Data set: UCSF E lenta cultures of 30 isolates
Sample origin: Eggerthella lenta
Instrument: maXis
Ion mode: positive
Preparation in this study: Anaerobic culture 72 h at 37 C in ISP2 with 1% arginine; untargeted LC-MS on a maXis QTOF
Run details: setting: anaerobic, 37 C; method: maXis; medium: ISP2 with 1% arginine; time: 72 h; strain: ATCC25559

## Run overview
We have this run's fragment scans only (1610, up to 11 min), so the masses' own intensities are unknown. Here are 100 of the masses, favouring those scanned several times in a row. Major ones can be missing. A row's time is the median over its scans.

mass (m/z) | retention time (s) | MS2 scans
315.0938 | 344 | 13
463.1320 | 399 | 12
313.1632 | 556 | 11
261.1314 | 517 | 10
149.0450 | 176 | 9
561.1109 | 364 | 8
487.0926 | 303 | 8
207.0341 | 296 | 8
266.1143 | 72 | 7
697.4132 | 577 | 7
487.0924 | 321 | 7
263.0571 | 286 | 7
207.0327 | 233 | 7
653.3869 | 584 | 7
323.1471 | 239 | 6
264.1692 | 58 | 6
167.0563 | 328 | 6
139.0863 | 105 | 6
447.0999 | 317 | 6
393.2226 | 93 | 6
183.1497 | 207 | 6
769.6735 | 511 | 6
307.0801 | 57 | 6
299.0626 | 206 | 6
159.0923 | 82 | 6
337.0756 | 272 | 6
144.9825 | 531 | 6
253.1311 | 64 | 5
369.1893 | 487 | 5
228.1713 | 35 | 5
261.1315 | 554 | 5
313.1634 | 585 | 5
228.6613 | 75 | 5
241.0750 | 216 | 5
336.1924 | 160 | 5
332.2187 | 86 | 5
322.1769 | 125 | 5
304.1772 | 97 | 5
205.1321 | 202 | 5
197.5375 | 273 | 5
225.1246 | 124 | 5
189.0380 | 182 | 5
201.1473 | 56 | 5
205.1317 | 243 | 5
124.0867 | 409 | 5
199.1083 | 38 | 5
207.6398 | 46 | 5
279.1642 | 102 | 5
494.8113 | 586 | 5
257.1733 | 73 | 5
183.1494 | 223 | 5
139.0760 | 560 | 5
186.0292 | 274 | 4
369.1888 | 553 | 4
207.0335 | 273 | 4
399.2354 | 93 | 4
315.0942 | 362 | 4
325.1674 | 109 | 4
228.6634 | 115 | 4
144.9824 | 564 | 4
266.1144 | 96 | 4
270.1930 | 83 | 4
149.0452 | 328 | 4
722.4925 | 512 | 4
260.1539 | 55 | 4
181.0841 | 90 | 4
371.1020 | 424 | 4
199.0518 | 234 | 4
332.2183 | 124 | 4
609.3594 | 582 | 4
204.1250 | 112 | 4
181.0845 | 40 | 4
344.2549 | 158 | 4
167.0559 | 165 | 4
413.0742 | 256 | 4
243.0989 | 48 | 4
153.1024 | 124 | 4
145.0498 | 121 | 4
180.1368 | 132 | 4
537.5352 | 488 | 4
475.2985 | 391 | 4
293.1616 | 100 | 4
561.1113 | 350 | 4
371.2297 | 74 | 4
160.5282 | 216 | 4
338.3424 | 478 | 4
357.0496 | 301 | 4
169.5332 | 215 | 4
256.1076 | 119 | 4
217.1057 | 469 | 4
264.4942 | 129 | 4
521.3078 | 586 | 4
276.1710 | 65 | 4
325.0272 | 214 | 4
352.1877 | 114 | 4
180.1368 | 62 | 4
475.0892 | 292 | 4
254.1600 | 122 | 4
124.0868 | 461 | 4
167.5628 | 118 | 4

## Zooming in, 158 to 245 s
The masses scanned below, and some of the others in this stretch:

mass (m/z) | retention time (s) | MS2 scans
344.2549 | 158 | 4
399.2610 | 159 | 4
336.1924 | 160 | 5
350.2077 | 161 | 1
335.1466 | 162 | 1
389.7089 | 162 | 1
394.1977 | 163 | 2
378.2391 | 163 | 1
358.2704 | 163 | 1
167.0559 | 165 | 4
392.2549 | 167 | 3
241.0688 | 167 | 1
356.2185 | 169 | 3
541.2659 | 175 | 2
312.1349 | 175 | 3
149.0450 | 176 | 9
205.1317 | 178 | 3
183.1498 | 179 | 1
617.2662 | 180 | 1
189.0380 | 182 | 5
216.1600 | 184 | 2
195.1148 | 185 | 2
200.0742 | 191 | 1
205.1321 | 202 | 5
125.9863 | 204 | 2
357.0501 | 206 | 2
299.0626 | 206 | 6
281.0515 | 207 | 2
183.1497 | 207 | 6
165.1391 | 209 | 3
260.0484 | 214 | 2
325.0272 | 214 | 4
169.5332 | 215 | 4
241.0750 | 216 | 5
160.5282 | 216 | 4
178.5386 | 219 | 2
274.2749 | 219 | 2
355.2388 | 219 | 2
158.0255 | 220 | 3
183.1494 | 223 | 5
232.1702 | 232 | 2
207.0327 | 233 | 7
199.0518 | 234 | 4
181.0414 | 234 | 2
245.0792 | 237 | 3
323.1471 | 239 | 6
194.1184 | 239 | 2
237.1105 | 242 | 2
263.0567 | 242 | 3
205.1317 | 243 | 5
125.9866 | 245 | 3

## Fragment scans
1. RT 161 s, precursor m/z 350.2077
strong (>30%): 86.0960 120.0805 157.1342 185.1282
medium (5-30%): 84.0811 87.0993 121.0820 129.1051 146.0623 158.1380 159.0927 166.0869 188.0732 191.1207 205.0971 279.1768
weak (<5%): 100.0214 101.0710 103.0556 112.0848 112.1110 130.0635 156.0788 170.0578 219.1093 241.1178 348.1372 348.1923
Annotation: [M+H]+ of C18H27N3O4; a weak lead is Ala-Leu-Phe, CC(C)CC(NC(=O)C(C)N)C(=O)NC(Cc1ccccc1)C(=O)O or something close to it. (p = 0.53). Likely class: Polypeptides.
Chance of each structure for C18H27N3O4 [M+H]+:
Ala-Leu-Phe, CC(C)CC(NC(=O)C(C)N)C(=O)NC(Cc1ccccc1)C(=O)O, p=0.40
Ala-Ile-Phe, CCC(C)C(NC(=O)C(C)N)C(=O)NC(Cc1ccccc1)C(=O)O, p=0.04
Ala-Phe-Leu, CC(C)CC(NC(=O)C(Cc1ccccc1)NC(=O)C(C)N)C(=O)O, p=0.03
none of these, p=0.53
Fragment ions:
84.0811 = C5H10N+
86.0960 = C5H12N+
101.0710 = C4H9N2O+
120.0805 = C8H10N+
157.1342 = C8H17N2O+
159.0927 = C10H11N2+
166.0869 = C9H12NO2+
185.1282 = C9H17N2O2+
205.0971 = C11H13N2O2+

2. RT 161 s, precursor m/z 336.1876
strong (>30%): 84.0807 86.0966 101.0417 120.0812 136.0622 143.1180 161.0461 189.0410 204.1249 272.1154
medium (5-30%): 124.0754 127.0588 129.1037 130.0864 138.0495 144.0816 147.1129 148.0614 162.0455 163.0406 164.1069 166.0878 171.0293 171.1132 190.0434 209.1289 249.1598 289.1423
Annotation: Small ions: 147.1129 C6H15N2O2+, 120.0812 C8H10N+, 86.0966 C5H12N+, 84.0807 C5H10N+.

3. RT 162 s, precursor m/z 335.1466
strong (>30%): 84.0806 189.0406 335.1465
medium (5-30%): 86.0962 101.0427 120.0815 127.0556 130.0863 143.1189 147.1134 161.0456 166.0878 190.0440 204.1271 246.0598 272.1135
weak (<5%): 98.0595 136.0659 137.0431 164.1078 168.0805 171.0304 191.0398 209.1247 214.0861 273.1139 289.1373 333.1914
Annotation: [M+H]+ of C14H26N2O3S2; best candidate, uncertain: Lipoyllysine, NC(CCCCNC(=O)CCCCC1CCSS1)C(=O)O. (p = 0.56). Likely class: Dithiolanes.
Chance of each structure for C14H26N2O3S2 [M+H]+:
Lipoyllysine, NC(CCCCNC(=O)CCCCC1CCSS1)C(=O)O, p=0.56
none of these, p=0.44
Fragment ions:
84.0806 = C5H10N+
86.0962 = C5H12N+
98.0595 = C5H8NO+
101.0427 = C5H9S+
120.0815 = C8H10N+
130.0863 = C6H12NO2+
137.0431 = C8H9S+
143.1189 = C7H15N2O+
147.1134 = C6H15N2O2+
161.0456 = C7H13S2+
164.1078 = C10H14NO+
168.0805 = C12H10N+
171.0304 = C8H11S2+
189.0406 = C8H13OS2+
204.1271 = C12H16N2O+•
272.1135 = C13H22NOS2+
335.1465 = precursor

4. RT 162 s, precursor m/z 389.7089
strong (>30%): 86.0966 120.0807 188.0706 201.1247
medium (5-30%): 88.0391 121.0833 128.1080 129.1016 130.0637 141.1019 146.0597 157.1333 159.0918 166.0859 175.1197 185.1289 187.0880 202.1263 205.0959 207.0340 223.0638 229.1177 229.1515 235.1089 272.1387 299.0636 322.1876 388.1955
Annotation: Small ions: 159.0918 C10H11N2+, 128.1080 C7H14NO+, 120.0807 C8H10N+, 88.0391 C3H6NO2+, 86.0966 C5H12N+.

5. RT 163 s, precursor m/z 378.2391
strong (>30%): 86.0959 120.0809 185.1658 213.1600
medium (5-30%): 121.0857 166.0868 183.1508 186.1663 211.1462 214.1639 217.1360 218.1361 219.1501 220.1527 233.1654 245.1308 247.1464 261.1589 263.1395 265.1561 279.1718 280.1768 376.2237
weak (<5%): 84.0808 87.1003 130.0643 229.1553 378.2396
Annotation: [M+H]+ of C20H31N3O4; a weak lead is Val-Leu-Phe, CC(C)CC(NC(=O)C(N)C(C)C)C(=O)NC(Cc1ccccc1)C(=O)O or something close to it. (p = 0.51).
Fragment ions:
86.0959 = C5H12N+
120.0809 = C8H10N+
166.0868 = C9H12NO2+
185.1658 = C10H21N2O+
213.1600 = C11H21N2O2+
219.1501 = C13H19N2O+
233.1654 = C14H21N2O+
261.1589 = C15H21N2O2+
263.1395 = C14H19N2O3+
265.1561 = C14H21N2O3+
279.1718 = C15H23N2O3+
378.2396 = precursor

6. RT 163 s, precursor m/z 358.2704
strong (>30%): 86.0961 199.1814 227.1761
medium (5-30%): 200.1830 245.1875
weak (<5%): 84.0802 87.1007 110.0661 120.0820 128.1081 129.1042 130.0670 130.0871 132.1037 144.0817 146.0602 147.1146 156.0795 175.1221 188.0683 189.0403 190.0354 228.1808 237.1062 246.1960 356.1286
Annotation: C18H36N3O4+; most likely C18H35N3O4 as [M+H]+. No structure assigned. (p = 0.97).
Chance of each structure for C18H35N3O4 [M+H]+:
Leu-leu-leu, CC(C)CC(N)C(=O)NC(CC(C)C)C(=O)NC(CC(C)C)C(=O)O, p=0.15
Ile-Ile-Ile, CCC(C)C(N)C(=O)NC(C(=O)NC(C(=O)O)C(C)CC)C(C)CC, p=0.04
none of these, p=0.81
Fragment ions:
86.0961 = C5H12N+
199.1814 = C11H23N2O+
227.1761 = C12H23N2O2+
245.1875 = C12H25N2O3+

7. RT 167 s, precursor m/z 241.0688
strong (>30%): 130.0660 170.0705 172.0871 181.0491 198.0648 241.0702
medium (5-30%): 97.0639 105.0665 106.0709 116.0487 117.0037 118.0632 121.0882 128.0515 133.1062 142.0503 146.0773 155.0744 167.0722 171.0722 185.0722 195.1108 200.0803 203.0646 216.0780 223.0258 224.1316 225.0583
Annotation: No annotation.

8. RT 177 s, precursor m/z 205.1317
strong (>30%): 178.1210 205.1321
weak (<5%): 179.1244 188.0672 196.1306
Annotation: The ion is C10H18N2NaO+. (p = 0.94).
Fragment ions:
178.1210 = C9H17NNaO+
205.1321 = precursor

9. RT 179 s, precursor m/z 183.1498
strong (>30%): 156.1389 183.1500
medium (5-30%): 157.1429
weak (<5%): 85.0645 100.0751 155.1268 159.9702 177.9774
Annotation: C10H19N2O+; most likely C10H18N2O as [M+H]+. No structure assigned. (p = 0.98).
Fragment ions:
156.1389 = C9H18NO+
183.1500 = precursor

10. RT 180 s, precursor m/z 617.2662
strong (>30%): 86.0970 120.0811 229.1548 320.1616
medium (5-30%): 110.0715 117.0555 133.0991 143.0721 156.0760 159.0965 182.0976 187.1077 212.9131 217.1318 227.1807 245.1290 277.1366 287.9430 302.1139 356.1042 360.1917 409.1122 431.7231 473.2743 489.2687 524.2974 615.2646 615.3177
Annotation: Small ions: 120.0811 C8H10N+, 117.0555 C5H9O3+, 86.0970 C5H12N+.

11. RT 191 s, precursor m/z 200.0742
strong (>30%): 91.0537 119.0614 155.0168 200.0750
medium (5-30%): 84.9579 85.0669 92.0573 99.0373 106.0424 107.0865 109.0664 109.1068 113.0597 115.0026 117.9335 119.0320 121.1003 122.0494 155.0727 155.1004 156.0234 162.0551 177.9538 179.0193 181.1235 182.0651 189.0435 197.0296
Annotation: The ion is C9H14NO2S+. (p = 1.00). Likely class: Benzene and substituted derivatives.
Fragment ions:
91.0537 = C7H7+
106.0424 = C7H6O+•
107.0865 = C8H11+
113.0597 = C6H9O2+
155.0168 = C7H7O2S+
200.0750 = precursor

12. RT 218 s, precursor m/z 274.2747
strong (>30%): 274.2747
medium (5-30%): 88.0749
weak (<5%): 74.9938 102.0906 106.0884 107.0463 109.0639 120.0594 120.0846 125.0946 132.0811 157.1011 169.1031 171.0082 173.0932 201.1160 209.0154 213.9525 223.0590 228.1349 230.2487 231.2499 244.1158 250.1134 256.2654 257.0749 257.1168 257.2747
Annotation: The ion is C16H36NO2+. (p = 0.99).
Fragment ions:
88.0749 = C4H10NO+
102.0906 = C5H12NO+
230.2487 = C14H32NO+
256.2654 = C16H34NO+
274.2747 = precursor

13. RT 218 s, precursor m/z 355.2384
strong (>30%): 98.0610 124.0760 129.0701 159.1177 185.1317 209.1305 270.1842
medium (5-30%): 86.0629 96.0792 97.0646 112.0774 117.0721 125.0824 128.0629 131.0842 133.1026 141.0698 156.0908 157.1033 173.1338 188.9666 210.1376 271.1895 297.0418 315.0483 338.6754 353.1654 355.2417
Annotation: The ion is C22H31N2O2+. (p = 0.94).
Fragment ions:
97.0646 = C6H9O+
98.0610 = C5H8NO+
124.0760 = C7H10NO+
128.0629 = C10H8+•
129.0701 = C10H9+
141.0698 = C11H9+
159.1177 = C12H15+
173.1338 = C13H17+
185.1317 = C14H17+
270.1842 = C18H24NO+
355.2417 = precursor

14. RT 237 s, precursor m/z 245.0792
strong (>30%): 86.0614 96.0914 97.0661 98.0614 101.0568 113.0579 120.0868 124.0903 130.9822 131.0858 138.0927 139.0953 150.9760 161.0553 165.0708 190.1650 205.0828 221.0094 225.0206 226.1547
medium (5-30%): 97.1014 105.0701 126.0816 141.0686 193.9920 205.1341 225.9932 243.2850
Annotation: Best ion formula, uncertain: C12H14NaO4+. A better scan would help confirm this.

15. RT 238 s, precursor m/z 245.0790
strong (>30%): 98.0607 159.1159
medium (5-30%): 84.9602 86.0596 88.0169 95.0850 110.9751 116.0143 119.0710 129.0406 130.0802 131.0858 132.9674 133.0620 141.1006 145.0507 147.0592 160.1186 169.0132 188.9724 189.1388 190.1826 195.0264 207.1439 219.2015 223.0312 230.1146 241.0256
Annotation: Small ions: 131.0858 C10H11+, 119.0710 C5H11O3+, 98.0607 C5H8NO+, 95.0850 C7H11+, 86.0596 C4H8NO+.

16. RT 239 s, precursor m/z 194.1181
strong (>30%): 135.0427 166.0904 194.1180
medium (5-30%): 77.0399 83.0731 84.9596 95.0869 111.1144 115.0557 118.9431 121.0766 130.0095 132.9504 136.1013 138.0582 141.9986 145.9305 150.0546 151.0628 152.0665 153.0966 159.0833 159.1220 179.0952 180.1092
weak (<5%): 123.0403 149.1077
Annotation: C11H16NO2+; most likely C11H15NO2 as [M+H]+. No structure assigned.

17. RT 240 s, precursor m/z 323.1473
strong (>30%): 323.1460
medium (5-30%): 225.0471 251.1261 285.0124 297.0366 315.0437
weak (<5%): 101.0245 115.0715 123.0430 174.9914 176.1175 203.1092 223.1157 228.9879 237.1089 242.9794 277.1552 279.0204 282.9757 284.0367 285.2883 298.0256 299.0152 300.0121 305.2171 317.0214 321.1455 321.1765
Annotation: Small ions: 101.0245 C4H5O3+.

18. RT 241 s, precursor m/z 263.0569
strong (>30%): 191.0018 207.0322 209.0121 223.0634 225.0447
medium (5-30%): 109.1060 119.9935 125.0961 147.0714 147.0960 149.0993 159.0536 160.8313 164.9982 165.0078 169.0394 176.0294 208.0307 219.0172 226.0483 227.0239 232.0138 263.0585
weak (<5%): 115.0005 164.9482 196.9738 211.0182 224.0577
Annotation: Reads as siloxane background ion. (p = 0.95)

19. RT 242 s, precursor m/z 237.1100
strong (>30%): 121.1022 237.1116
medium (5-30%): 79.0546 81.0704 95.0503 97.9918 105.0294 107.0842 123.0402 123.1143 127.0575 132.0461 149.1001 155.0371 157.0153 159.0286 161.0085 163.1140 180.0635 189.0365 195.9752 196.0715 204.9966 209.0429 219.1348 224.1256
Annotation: Small ions: 121.1022 C9H13+, 95.0503 C6H7O+, 81.0704 C6H9+, 79.0546 C6H7+.

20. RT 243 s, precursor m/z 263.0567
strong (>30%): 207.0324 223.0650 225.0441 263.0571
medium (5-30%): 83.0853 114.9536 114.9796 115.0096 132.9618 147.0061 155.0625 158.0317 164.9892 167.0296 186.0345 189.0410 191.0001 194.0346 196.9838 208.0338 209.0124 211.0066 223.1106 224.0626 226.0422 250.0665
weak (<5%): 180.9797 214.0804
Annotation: Reads as siloxane background ion. (p = 0.95)

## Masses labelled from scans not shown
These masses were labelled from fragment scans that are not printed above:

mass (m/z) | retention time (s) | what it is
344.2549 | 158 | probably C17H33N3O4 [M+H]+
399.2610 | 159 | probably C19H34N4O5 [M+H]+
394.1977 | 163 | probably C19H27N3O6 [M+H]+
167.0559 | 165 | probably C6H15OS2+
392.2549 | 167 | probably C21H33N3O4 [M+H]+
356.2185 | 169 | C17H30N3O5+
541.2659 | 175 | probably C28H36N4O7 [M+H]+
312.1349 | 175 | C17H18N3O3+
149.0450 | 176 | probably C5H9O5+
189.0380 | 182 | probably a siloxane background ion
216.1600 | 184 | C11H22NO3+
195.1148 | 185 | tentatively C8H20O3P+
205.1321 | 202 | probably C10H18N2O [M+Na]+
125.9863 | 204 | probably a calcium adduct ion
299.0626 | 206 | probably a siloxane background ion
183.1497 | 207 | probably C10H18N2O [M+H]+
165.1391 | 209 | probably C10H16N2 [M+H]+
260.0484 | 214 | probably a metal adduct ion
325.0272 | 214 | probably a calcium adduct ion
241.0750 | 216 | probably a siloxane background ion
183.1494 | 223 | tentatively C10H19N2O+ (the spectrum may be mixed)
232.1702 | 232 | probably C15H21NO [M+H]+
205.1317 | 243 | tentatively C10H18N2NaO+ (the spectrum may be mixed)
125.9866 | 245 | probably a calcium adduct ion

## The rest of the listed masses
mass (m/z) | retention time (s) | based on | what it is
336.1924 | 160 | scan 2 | unknown
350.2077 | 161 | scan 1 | tentatively Ala-Leu-Phe or an isomer, C18H27N3O4 [M+H]+
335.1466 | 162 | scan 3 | tentatively Lipoyllysine, C14H26N2O3S2 [M+H]+
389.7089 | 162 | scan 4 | unknown
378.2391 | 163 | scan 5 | tentatively Val-Leu-Phe or an isomer, C20H31N3O4 [M+H]+
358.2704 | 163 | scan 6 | probably C18H35N3O4 [M+H]+
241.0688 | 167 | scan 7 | unknown
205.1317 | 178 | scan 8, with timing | probably [M+Na]+ of the molecule that gives 183.1498 (C10H18N2O)
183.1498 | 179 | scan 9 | probably C10H18N2O [M+H]+
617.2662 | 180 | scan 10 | unknown
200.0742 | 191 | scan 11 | C9H14NO2S+
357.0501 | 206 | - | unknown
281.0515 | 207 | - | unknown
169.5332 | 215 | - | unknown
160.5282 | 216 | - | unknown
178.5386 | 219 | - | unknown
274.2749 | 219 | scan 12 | C16H36NO2+
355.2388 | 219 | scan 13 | C22H31N2O2+
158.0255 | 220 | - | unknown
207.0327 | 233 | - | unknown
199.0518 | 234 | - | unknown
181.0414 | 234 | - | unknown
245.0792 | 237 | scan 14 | tentatively C12H14NaO4+
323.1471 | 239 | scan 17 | unknown
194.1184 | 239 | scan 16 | probably C11H15NO2 [M+H]+
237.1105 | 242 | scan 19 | unknown
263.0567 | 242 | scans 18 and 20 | probably a siloxane background ion

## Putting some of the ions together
- At 179 s, 2 masses probably come from one molecule, C10H18N2O: 183.1498 [M+H]+ and 205.1317 [M+Na]+.